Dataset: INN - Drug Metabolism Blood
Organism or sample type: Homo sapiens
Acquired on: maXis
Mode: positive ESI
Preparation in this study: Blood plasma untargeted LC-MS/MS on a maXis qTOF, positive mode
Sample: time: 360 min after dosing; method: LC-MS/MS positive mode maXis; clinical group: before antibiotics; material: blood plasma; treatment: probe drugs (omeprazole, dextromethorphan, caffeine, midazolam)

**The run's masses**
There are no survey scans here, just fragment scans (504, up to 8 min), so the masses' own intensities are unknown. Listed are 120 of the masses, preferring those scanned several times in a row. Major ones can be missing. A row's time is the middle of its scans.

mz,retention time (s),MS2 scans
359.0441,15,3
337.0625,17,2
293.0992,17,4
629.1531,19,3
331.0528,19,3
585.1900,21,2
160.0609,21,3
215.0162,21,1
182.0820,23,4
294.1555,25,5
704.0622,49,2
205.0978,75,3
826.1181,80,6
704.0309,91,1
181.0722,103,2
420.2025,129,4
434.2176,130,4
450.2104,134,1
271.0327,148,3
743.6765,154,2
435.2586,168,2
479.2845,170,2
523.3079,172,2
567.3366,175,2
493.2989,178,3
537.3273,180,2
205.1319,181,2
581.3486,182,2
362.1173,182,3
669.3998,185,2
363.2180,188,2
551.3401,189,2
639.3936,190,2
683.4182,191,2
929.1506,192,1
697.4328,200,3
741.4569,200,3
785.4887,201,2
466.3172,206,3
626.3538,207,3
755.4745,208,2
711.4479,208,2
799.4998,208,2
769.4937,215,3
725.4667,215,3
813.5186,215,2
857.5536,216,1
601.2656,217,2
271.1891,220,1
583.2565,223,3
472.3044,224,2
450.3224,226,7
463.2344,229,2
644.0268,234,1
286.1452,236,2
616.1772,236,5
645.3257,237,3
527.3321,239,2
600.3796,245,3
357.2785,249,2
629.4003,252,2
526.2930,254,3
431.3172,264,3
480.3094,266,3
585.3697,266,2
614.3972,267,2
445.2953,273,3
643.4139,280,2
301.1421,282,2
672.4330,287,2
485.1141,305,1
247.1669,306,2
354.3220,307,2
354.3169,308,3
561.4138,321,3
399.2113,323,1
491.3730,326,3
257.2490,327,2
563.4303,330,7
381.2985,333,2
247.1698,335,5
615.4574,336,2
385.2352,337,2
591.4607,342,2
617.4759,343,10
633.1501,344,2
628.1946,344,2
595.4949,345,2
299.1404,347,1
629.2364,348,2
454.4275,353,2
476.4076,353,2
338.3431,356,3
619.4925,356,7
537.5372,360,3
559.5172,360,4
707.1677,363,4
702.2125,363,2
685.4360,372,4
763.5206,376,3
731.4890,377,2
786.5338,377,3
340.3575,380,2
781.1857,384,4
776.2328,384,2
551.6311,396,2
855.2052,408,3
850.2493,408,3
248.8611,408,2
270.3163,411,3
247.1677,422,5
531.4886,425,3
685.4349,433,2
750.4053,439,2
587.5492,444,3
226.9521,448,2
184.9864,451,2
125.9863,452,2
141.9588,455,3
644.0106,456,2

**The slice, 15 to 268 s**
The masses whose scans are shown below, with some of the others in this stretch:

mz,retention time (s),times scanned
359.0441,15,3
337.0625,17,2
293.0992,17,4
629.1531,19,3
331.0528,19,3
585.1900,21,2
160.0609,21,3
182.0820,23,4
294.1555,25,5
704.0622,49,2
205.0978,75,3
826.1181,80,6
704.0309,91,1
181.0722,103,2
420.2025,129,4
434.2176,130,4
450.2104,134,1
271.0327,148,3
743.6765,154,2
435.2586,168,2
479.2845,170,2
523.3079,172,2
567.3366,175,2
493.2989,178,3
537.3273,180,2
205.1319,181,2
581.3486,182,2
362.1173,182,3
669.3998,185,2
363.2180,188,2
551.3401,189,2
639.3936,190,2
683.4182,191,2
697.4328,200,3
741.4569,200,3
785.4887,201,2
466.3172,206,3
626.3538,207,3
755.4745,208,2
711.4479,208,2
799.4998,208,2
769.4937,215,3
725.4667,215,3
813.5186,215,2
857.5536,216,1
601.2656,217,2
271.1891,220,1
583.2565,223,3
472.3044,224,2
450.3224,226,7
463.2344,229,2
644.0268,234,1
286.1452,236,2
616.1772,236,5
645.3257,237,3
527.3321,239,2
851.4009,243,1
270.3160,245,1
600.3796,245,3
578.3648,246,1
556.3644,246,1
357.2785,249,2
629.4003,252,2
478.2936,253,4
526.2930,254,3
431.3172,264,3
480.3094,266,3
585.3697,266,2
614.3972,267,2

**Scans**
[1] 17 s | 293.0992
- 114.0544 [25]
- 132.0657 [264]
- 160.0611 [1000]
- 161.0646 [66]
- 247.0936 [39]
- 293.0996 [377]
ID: [M+H]+, C10H16N2O8, O=C(O)CN(CCN(CC(=O)O)CC(=O)O)CC(=O)O, EDTA [level 2].
Fragment ions:
- 293.0996 C10H17N2O8+ precursor
- 247.0936 C9H15N2O6+
- 160.0611 C6H10NO4+ (piece *CCN(CC(=O)O)CC(=O)O)
- 132.0657 C5H10NO3+
- 114.0544 C5H8NO2+

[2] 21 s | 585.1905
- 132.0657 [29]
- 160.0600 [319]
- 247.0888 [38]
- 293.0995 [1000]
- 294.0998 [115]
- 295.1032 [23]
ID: Appears at about the same time as scan 1, and together they fit one molecule, C10H16N2O8, as [M+H]+ there and [2M+H]+ here. So this ion is probably C20H33N4O16+.
Fragment ions:
- 160.0600 C6H10NO4+

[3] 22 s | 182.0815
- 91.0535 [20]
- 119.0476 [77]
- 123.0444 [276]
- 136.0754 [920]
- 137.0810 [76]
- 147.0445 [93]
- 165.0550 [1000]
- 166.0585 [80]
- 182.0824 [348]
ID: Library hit: Tyrosine; C9H11NO3; [M+H]+; NC(Cc1ccc(O)cc1)C(=O)O.
Fragment ions:
- 182.0824 C9H12NO3+ precursor
- 165.0550 C9H9O3+
- 147.0445 C9H7O2+
- 136.0754 C8H10NO+
- 123.0444 C7H7O2+
- 119.0476 C8H7O+
- 91.0535 C7H7+

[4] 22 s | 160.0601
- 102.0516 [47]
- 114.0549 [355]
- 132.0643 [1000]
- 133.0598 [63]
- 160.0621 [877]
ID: Ion formula C6H10NO4+; adduct and structure open. Possibly formed in the source. (p = 0.99).
Fragment ions:
- 160.0621 C6H10NO4+ precursor
- 132.0643 C5H10NO3+
- 114.0549 C5H8NO2+

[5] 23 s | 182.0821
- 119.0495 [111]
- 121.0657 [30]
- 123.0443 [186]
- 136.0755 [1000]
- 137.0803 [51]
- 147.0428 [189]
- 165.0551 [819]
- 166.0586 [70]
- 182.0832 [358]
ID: Putatively Tyrosine (C9H11NO3, [M+H]+): NC(Cc1ccc(O)cc1)C(=O)O.
Fragment ions:
- 182.0832 C9H12NO3+ precursor
- 165.0551 C9H9O3+
- 147.0428 C9H7O2+
- 136.0755 C8H10NO+
- 123.0443 C7H7O2+
- 119.0495 C8H7O+

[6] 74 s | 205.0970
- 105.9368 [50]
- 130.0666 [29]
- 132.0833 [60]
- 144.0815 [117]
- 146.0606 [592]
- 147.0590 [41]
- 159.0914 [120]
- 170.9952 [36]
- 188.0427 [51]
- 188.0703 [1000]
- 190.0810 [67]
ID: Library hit: Tryptophan; C11H12N2O2; [M+H]+; NC(Cc1c[nH]c2ccccc12)C(=O)O. The isomer O=C(O)CNCc1c[nH]c2ccccc12 fits about as well.
Fragment ions:
- 188.0703 C11H10NO2+
- 159.0914 C10H11N2+
- 146.0606 C9H8NO+
- 144.0815 C10H10N+
- 130.0666 C9H8N+

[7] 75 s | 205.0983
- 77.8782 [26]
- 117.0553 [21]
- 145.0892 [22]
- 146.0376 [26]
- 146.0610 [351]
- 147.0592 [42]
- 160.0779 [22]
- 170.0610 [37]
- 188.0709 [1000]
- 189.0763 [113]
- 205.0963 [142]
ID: [M+H]+, C11H12N2O2, C(c1c[nH]c2ccccc12)C(N)C(=O)O, Tryptophan [level 2] The isomer O=C(O)CNCc1c[nH]c2ccccc12 fits about as well.
Fragment ions:
- 205.0963 C11H13N2O2+ precursor
- 188.0709 C11H10NO2+
- 170.0610 C11H8NO+
- 146.0610 C9H8NO+

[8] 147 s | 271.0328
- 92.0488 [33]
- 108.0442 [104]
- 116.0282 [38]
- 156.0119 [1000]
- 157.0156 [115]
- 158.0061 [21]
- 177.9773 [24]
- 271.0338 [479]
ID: Neutral formula C9H10N4O2S2 ([M+H]+); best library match sulfamethizole, SMILES Cc1nnc(NS(=O)(=O)c2ccc(N)cc2)s1.
Fragment ions:
- 271.0338 C9H11N4O2S2+ precursor
- 156.0119 C6H6NO2S+ (piece *S(=O)(=O)c1ccc(N)cc1)
- 116.0282 C3H6N3S+
- 108.0442 C6H6NO+
- 92.0488 C6H6N+ (piece *c1ccc(N)cc1)

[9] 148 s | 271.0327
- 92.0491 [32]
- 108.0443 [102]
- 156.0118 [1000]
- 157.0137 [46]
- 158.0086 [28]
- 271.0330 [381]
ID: [M+H]+, C9H10N4O2S2, Cc1nnc(NS(=O)(=O)c2ccc(N)cc2)s1, sulfamethizole [level 2].
Fragment ions:
- 271.0330 C9H11N4O2S2+ precursor
- 158.0086 C6H8NS2+
- 156.0118 C6H6NO2S+ (piece *S(=O)(=O)c1ccc(N)cc1)
- 108.0443 C6H6NO+
- 92.0491 C6H6N+ (piece *c1ccc(N)cc1)

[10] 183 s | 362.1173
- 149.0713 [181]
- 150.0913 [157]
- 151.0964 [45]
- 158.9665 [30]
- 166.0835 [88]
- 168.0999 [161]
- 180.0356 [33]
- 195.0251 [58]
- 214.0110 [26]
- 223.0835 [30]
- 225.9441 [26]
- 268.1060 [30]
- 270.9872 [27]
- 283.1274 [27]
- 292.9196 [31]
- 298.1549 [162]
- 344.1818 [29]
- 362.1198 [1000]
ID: C17H19N3O4S, seen as [M+H]+; assigned to Omeprazole sulfone, COc1ccc2nc(S(=O)(=O)Cc3ncc(C)c(OC)c3C)[nH]c2c1. (p = 0.90). Likely class: Benzimidazoles.
Ranked candidates for C17H19N3O4S [M+H]+:
- Omeprazole sulfone, COc1ccc2nc(S(=O)(=O)Cc3ncc(C)c(OC)c3C)[nH]c2c1 0.90
- not listed 0.10
Fragment ions:
- 362.1198 C17H20N3O4S+ precursor
- 298.1549 C17H20N3O2+
- 268.1060 C15H14N3O2+
- 166.0835 C4H12N3O4+
- 150.0913 C9H12NO+ (piece *Cc1ncc(C)c(OC)c1C)
- 149.0713 C8H9N2O+ (piece *c1nc2ccc(OC)cc2[nH]1)

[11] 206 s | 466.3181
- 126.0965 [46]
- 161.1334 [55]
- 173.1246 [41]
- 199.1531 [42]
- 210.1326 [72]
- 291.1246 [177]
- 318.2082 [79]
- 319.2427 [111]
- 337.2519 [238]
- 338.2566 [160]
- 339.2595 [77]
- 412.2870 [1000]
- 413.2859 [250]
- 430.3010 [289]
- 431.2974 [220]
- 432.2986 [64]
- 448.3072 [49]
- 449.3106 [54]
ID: Ion formula C26H44NO6+; adduct and structure open. (p = 1.00).
Ranked candidates for C26H43NO6 [M+H]+:
- glycocholic acid, CC(CCC(=O)NCC(=O)O)C1CCC2C3C(O)CC4CC(O)CCC4(C)C3CC(O)C12C 0.10
- glycohyocholic acid, CC(CCC(=O)NCC(=O)O)C1CCC2C3C(O)C(O)C4CC(O)CCC4(C)C3CCC12C 0.07
- CC(CCC(=O)NCC(=O)O)C1CCC2C3(O)CCC4CC(O)CCC4(C)C3CC(O)C12C 0.06
- CC(CCC(=O)NCC(=O)O)C1CCC2C3CC(O)C4(O)CC(O)CCC4(C)C3CCC12C 0.04
- not listed 0.73
Fragment ions:
- 448.3072 C26H42NO5+
- 413.2859 C23H41O6+
- 412.2870 C26H38NO3+
- 338.2566 C16H36NO6+
- 337.2519 C24H33O+
- 319.2427 C24H31+
- 318.2082 C19H28NO3+
- 210.1326 C8H20NO5+
- 161.1334 C12H17+

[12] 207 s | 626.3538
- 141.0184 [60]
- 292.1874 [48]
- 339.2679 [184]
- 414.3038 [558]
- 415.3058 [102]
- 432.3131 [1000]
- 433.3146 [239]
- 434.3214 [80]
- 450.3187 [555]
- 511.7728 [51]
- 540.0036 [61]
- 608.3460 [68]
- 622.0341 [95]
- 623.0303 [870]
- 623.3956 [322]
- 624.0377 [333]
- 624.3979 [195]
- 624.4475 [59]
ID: Likely formula C32H51NO11 ([M+H]+, ion C32H52NO11+). (p = 0.95).
Ranked candidates for C32H51NO11 [M+H]+:
- Glycochenodeoxycholic acid 3-glucuronide, CC(CCC(=O)NCC(=O)O)C1CCC2C3C(O)CC4CC(OC5OC(C(=O)O)C(O)C(O)C5O)CCC4(C)C3CCC12C 0.24
- CC(CCC(=O)NCC(=O)O)C1CCC2C3CCC4CC(OC5OC(C(=O)O)C(O)C(O)C5O)CCC4(C)C3CC(O)C12C (in silico) 0.05
- not listed 0.71
Fragment ions:
- 608.3460 C32H50NO10+
- 450.3187 C26H44NO5+
- 432.3131 C26H42NO4+
- 414.3038 C26H40NO3+
- 339.2679 C24H35O+
- 141.0184 C6H5O4+

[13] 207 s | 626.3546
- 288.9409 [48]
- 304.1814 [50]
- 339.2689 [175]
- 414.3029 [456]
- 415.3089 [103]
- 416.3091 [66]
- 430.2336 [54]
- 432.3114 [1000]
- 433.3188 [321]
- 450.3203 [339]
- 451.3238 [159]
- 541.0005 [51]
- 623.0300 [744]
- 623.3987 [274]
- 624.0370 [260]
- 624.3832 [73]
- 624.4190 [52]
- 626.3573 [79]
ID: Likely formula C32H51NO11 ([M+H]+, ion C32H52NO11+). (p = 0.96).
Ranked candidates for C32H51NO11 [M+H]+:
- Glycochenodeoxycholic acid 3-glucuronide, CC(CCC(=O)NCC(=O)O)C1CCC2C3C(O)CC4CC(OC5OC(C(=O)O)C(O)C(O)C5O)CCC4(C)C3CCC12C 0.24
- CC(CCC(=O)NCC(=O)O)C1CCC2C3CCC4CC(OC5OC(C(=O)O)C(O)C(O)C5O)CCC4(C)C3CC(O)C12C (in silico) 0.05
- not listed 0.71
Fragment ions:
- 626.3573 C32H52NO11+ precursor
- 450.3203 C26H44NO5+
- 432.3114 C26H42NO4+
- 414.3029 C26H40NO3+
- 339.2689 C24H35O+

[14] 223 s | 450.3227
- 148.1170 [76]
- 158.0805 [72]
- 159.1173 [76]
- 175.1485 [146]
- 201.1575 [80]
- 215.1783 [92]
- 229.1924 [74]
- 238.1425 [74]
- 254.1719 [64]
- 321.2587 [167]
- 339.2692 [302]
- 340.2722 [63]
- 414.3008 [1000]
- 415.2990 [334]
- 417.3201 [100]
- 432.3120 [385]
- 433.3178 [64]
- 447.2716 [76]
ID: [M+H]+ of C26H43NO5: Glycoursodeoxycholic acid, CC(CCC(=O)NCC(=O)O)C1CCC2C3C(O)CC4CC(O)CCC4(C)C3CCC12C, or an isomer much like it. (p = 0.94).
Fragment ions:
- 432.3120 C26H42NO4+
- 414.3008 C26H40NO3+
- 339.2692 C24H35O+
- 321.2587 C24H33+
- 238.1425 C13H20NO3+
- 229.1924 C17H25+
- 215.1783 C16H23+
- 175.1485 C13H19+
- 159.1173 C12H15+
- 158.0805 C7H12NO3+

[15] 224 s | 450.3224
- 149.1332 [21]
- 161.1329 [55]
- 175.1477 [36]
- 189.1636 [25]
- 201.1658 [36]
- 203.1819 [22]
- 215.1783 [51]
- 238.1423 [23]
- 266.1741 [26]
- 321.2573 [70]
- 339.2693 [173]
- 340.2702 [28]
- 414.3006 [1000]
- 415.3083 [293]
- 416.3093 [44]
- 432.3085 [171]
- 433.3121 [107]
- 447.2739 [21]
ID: C26H43NO5, seen as [M+H]+. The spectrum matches Glycoursodeoxycholic acid, CC(CCC(=O)NCC(=O)O)C1CCC2C3C(O)CC4CC(O)CCC4(C)C3CCC12C (MSI level 2). The isomer Glycohyodeoxycholic acid (CC(CCC(=O)NCC(=O)O)C1CCC2C3CC(O)C4CC(O)CCC4(C)C3CCC12C) fits about as well.
Fragment ions:
- 432.3085 C26H42NO4+
- 414.3006 C26H40NO3+
- 339.2693 C24H35O+
- 321.2573 C24H33+
- 266.1741 C15H24NO3+
- 238.1423 C13H20NO3+
- 215.1783 C16H23+
- 201.1658 C15H21+
- 189.1636 C14H21+
- 175.1477 C13H19+
- 161.1329 C12H17+

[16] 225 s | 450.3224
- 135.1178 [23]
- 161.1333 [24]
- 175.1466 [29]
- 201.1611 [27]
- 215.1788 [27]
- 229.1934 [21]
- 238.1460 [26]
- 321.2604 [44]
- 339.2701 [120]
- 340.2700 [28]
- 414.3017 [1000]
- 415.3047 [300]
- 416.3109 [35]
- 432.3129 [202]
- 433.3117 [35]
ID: Level 2: Glycoursodeoxycholic acid | C26H43NO5 | [M+H]+ | CC(CCC(=O)NCC(=O)O)C1CCC2C3C(O)CC4CC(O)CCC4(C)C3CCC12C The spectrum does not separate it from Glycohyodeoxycholic acid (CC(CCC(=O)NCC(=O)O)C1CCC2C3CC(O)C4CC(O)CCC4(C)C3CCC12C).
Fragment ions:
- 432.3129 C26H42NO4+
- 414.3017 C26H40NO3+
- 339.2701 C24H35O+
- 238.1460 C13H20NO3+
- 215.1788 C16H23+

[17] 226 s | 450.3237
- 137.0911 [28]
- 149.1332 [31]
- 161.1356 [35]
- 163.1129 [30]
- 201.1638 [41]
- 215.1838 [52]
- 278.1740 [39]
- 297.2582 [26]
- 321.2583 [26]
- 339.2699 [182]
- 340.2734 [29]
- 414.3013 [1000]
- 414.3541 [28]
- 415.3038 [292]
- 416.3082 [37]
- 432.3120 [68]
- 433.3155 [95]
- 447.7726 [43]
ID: [M+H]+ of C26H43NO5: Glycoursodeoxycholic acid, CC(CCC(=O)NCC(=O)O)C1CCC2C3C(O)CC4CC(O)CCC4(C)C3CCC12C, or an isomer much like it. (p = 0.97). Likely class: Steroids and steroid derivatives.
Fragment ions:
- 432.3120 C26H42NO4+
- 414.3013 C26H40NO3+
- 339.2699 C24H35O+
- 201.1638 C15H21+

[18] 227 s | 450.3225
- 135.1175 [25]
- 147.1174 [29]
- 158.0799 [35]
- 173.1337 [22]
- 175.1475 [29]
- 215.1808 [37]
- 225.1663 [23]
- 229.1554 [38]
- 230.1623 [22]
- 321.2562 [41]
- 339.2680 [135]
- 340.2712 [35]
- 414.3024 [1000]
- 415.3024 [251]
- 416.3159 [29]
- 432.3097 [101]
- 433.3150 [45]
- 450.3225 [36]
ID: Formula C26H43NO5, ion [M+H]+. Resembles Glycoursodeoxycholic acid (CC(CCC(=O)NCC(=O)O)C1CCC2C3C(O)CC4CC(O)CCC4(C)C3CCC12C) but not peak for peak; possibly an isomer. Ambiguous: Glycohyodeoxycholic acid (CC(CCC(=O)NCC(=O)O)C1CCC2C3CC(O)C4CC(O)CCC4(C)C3CCC12C) fits too.
Fragment ions:
- 450.3225 C26H44NO5+ precursor
- 432.3097 C26H42NO4+
- 414.3024 C26H40NO3+
- 339.2680 C24H35O+
- 321.2562 C24H33+
- 225.1663 C17H21+
- 215.1808 C16H23+
- 175.1475 C13H19+
- 173.1337 C13H17+
- 158.0799 C7H12NO3+
- 147.1174 C11H15+
- 135.1175 C10H15+

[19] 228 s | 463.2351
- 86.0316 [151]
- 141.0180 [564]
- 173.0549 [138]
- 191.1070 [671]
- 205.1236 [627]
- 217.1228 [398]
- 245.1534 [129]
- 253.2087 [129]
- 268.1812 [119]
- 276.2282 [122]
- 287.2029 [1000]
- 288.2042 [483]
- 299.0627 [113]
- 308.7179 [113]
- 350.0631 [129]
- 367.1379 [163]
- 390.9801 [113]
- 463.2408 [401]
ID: Ion formula C25H35O8+; adduct and structure open. (p = 0.97).
Fragment ions:
- 367.1379 C18H23O8+
- 287.2029 C19H27O2+
- 245.1534 C16H21O2+
- 217.1228 C14H17O2+
- 205.1236 C13H17O2+
- 191.1070 C12H15O2+
- 141.0180 C6H5O4+

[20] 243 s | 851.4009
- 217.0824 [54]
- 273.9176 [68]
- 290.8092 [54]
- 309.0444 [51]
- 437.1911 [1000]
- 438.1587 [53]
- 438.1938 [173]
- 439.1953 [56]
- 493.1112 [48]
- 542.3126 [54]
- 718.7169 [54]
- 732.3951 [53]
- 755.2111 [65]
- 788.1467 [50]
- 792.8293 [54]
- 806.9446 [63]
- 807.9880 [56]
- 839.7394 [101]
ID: Best ion formula, uncertain: C48H60NaO12+. A better scan would help confirm this. (p = 0.77).
Fragment ions:
- 217.0824 C11H14NaO3+

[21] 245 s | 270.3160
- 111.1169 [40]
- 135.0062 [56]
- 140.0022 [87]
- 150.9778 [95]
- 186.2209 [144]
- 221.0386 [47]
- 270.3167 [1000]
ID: Ion formula C18H40N+; adduct and structure open.

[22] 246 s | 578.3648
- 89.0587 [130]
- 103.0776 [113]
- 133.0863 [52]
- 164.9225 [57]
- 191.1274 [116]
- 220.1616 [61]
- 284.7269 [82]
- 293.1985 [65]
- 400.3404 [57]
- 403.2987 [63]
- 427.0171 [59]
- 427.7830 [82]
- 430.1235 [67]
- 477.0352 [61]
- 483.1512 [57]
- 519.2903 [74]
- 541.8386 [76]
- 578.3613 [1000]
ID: Neutral losses: C3H9N to 519.2903. Small ions: 89.0587 C4H9O2+.

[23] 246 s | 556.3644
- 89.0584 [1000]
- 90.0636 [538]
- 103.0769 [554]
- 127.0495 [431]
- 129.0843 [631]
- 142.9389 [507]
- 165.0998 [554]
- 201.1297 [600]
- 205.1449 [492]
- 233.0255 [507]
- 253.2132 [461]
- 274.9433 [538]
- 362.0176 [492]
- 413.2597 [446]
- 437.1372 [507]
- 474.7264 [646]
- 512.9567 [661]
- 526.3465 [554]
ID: Small ions: 103.0769 C5H11O2+, 89.0584 C4H9O2+.

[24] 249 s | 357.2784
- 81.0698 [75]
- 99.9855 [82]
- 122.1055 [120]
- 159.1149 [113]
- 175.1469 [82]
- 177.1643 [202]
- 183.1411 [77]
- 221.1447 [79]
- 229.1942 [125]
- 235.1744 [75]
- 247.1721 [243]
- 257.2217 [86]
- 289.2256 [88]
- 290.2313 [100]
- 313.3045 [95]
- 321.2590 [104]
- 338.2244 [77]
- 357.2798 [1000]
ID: Best ion formula, uncertain: C24H37O2+.

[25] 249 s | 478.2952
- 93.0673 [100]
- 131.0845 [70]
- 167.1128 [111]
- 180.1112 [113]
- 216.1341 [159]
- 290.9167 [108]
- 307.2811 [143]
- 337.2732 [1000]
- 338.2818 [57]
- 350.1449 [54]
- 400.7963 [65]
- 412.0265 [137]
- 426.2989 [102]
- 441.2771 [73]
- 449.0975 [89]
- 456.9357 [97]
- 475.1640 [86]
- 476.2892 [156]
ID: LPE 18:2, C23H44NO7P, [M+H]+; lysophosphatidylethanolamine by its class-specific fragments.
Fragment ions:
- 338.2818 C17H41NO3P+
- 337.2732 C21H37O3+
- 131.0845 C10H11+

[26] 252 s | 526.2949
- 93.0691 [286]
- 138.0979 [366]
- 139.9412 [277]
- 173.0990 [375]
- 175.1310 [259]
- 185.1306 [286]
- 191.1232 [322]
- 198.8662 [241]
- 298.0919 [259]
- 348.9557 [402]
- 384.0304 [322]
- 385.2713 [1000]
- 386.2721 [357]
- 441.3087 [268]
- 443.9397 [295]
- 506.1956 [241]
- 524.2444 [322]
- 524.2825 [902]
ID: Lipid: LPE 22:6 (C27H44NO7P, [M+H]+). Double-bond position and branching are not determined.
Fragment ions:
- 185.1306 C14H17+
- 175.1310 C9H19O3+
- 93.0691 C7H9+

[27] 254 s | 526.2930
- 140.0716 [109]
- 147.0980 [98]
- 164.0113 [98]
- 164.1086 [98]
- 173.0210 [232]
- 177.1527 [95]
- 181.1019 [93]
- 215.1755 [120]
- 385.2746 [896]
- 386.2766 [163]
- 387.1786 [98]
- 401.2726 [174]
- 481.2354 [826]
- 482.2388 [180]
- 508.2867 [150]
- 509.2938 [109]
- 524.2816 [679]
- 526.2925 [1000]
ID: Fragments are those of a lysophosphatidylethanolamine. Mass fits LPE 22:6, C27H44NO7P, as [M+H]+. Double-bond position and branching are not determined.
Fragment ions:
- 526.2925 C27H45NO7P+ precursor
- 508.2867 C27H43NO6P+
- 481.2354 C25H38O7P+
- 401.2726 C25H37O4+
- 385.2746 C25H37O3+
- 181.1019 C14H13+
- 173.0210 C3H10O6P+
- 164.1086 C10H14NO+
- 140.0716 C7H10NO2+

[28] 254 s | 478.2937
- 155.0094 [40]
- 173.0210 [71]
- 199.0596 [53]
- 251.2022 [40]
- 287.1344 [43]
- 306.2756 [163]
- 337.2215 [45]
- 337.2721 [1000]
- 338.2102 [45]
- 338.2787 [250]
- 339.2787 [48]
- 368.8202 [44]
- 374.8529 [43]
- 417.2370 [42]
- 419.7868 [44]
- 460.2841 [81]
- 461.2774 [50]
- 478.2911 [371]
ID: Level 3: LPE 18:2 | C23H44NO7P | [M+H]+. Double-bond position and branching are not determined.
Fragment ions:
- 478.2911 C23H45NO7P+ precursor
- 460.2841 C23H43NO6P+
- 417.2370 C21H38O6P+
- 338.2787 C17H41NO3P+
- 338.2102 C15H33NO5P+
- 337.2721 C21H37O3+
- 306.2756 C20H36NO+
- 251.2022 C16H27O2+
- 173.0210 C3H10O6P+
- 155.0094 C3H8O5P+

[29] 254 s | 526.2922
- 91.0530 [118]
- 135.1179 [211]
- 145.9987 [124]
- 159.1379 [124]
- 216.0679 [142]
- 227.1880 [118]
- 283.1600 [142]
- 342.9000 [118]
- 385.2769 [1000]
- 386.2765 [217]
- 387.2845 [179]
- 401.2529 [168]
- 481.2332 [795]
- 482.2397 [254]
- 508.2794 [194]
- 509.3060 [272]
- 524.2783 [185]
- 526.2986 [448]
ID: A weak lead: LPE 22:6, C27H44NO7P, [M+H]+. (p = 0.52).
Fragment ions:
- 526.2986 C27H45NO7P+ precursor
- 508.2794 C27H43NO6P+
- 481.2332 C25H38O7P+
- 385.2769 C25H37O3+
- 216.0679 C12H10NO3+
- 159.1379 C9H19O2+
- 145.9987 C4H5NO3P+
- 135.1179 C10H15+
- 91.0530 C7H7+

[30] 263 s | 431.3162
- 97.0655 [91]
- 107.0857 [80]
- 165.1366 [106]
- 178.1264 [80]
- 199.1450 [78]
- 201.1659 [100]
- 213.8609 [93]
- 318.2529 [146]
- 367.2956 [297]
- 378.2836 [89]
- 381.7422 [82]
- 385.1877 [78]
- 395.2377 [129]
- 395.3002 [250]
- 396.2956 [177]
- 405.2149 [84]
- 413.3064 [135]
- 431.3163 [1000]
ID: Best ion formula, uncertain: C27H43O4+.

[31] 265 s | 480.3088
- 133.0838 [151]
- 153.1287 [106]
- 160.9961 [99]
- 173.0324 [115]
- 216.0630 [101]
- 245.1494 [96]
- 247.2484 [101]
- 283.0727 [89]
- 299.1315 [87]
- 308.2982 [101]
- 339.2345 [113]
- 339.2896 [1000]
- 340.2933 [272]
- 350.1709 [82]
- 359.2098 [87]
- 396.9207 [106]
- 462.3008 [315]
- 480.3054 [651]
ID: Level 3: LPE 18:1 | C23H46NO7P | [M+H]+.
Fragment ions:
- 480.3054 C23H47NO7P+ precursor
- 462.3008 C23H45NO6P+
- 350.1709 C15H29NO6P+
- 339.2896 C21H39O3+
- 308.2982 C20H38NO+
- 153.1287 C10H17O+

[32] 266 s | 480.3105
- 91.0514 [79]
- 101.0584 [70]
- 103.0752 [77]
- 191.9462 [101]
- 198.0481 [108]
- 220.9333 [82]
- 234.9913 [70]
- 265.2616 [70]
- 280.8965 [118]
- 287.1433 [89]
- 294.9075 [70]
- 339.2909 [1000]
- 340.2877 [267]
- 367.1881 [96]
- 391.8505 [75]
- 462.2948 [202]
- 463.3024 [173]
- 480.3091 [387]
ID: Lipid: LPE 18:1 (C23H46NO7P, [M+H]+).
Fragment ions:
- 480.3091 C23H47NO7P+ precursor
- 462.2948 C23H45NO6P+
- 367.1881 C16H32O7P+
- 340.2877 C20H38NO3+
- 339.2909 C21H39O3+
- 103.0752 C5H11O2+
- 101.0584 C5H9O2+

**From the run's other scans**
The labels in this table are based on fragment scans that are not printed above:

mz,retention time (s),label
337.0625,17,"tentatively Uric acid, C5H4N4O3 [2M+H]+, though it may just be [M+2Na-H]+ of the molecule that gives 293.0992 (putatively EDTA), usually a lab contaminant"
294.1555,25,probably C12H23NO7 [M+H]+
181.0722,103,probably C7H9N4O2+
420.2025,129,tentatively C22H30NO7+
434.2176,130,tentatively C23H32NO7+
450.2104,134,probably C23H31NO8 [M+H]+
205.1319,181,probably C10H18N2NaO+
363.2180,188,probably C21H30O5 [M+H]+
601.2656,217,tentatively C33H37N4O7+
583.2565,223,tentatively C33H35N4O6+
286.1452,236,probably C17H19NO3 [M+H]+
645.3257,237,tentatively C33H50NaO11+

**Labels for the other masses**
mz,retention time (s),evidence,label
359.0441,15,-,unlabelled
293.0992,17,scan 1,"putatively EDTA, C10H16N2O8 [M+H]+, usually a lab contaminant"
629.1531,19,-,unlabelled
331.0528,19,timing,"probably [M+K]+ of the molecule that gives 293.0992 (putatively EDTA), usually a lab contaminant"
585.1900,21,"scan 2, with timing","probably [2M+H]+ of the molecule that gives 293.0992 (putatively EDTA), usually a lab contaminant"
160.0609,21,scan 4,C6H10NO4+
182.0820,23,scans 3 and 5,"putatively Tyrosine, C9H11NO3 [M+H]+"
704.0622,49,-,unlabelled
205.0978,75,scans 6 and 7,"putatively Tryptophan or an isomer, C11H12N2O2 [M+H]+"
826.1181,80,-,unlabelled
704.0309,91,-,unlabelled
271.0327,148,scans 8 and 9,"putatively sulfamethizole, C9H10N4O2S2 [M+H]+, often an added standard"
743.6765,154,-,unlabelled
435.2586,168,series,"probably an ethoxylated polymer, one of a series with steps of C2H4O"
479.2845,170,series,"probably an ethoxylated polymer, one of a series with steps of C2H4O"
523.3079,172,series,"probably an ethoxylated polymer, one of a series with steps of C2H4O"
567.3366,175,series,"probably an ethoxylated polymer, one of a series with steps of C2H4O"
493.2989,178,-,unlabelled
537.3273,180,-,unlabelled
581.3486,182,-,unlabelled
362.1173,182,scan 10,"Omeprazole sulfone, C17H19N3O4S [M+H]+"
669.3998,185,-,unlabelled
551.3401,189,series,"probably an ethoxylated polymer, one of a series with steps of C2H4O"
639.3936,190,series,"probably an ethoxylated polymer, one of a series with steps of C2H4O"
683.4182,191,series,"probably an ethoxylated polymer, one of a series with steps of C2H4O"
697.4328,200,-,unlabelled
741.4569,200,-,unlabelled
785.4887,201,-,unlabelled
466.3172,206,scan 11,C26H44NO6+
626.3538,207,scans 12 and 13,probably C32H51NO11 [M+H]+
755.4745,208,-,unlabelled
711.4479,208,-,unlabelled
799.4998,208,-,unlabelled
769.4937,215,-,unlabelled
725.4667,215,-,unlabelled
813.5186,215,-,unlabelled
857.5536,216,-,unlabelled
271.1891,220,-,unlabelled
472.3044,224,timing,probably [M+Na]+ of the molecule that gives 450.3224 (Glycoursodeoxycholic acid or an isomer)
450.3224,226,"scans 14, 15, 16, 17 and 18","Glycoursodeoxycholic acid or an isomer, C26H43NO5 [M+H]+"
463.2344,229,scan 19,C25H35O8+
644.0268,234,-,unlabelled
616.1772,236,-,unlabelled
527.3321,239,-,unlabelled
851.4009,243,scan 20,tentatively C48H60NaO12+
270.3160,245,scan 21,probably C18H40N+
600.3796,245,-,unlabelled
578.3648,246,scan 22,unlabelled
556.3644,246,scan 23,unlabelled
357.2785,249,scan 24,tentatively C24H37O2+
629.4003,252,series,"probably an ethoxylated polymer, one of a series with steps of C2H4O"
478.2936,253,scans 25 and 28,"LPE 18:2, C23H44NO7P [M+H]+"
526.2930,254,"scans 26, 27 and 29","LPE 22:6, C27H44NO7P [M+H]+"
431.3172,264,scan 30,tentatively C27H43O4+
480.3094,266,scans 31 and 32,"LPE 18:1, C23H46NO7P [M+H]+"
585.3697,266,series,"probably an ethoxylated polymer, one of a series with steps of C2H4O"
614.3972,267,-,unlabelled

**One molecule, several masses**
- At 17 s, 3 masses probably come from one molecule, putatively EDTA (C10H16N2O8), usually a lab contaminant: 293.0992 [M+H]+, 331.0528 [M+K]+ and 585.1900 [2M+H]+.
- At 226 s, 2 masses probably come from one molecule, Glycoursodeoxycholic acid or an isomer (C26H43NO5): 450.3224 [M+H]+ and 472.3044 [M+Na]+.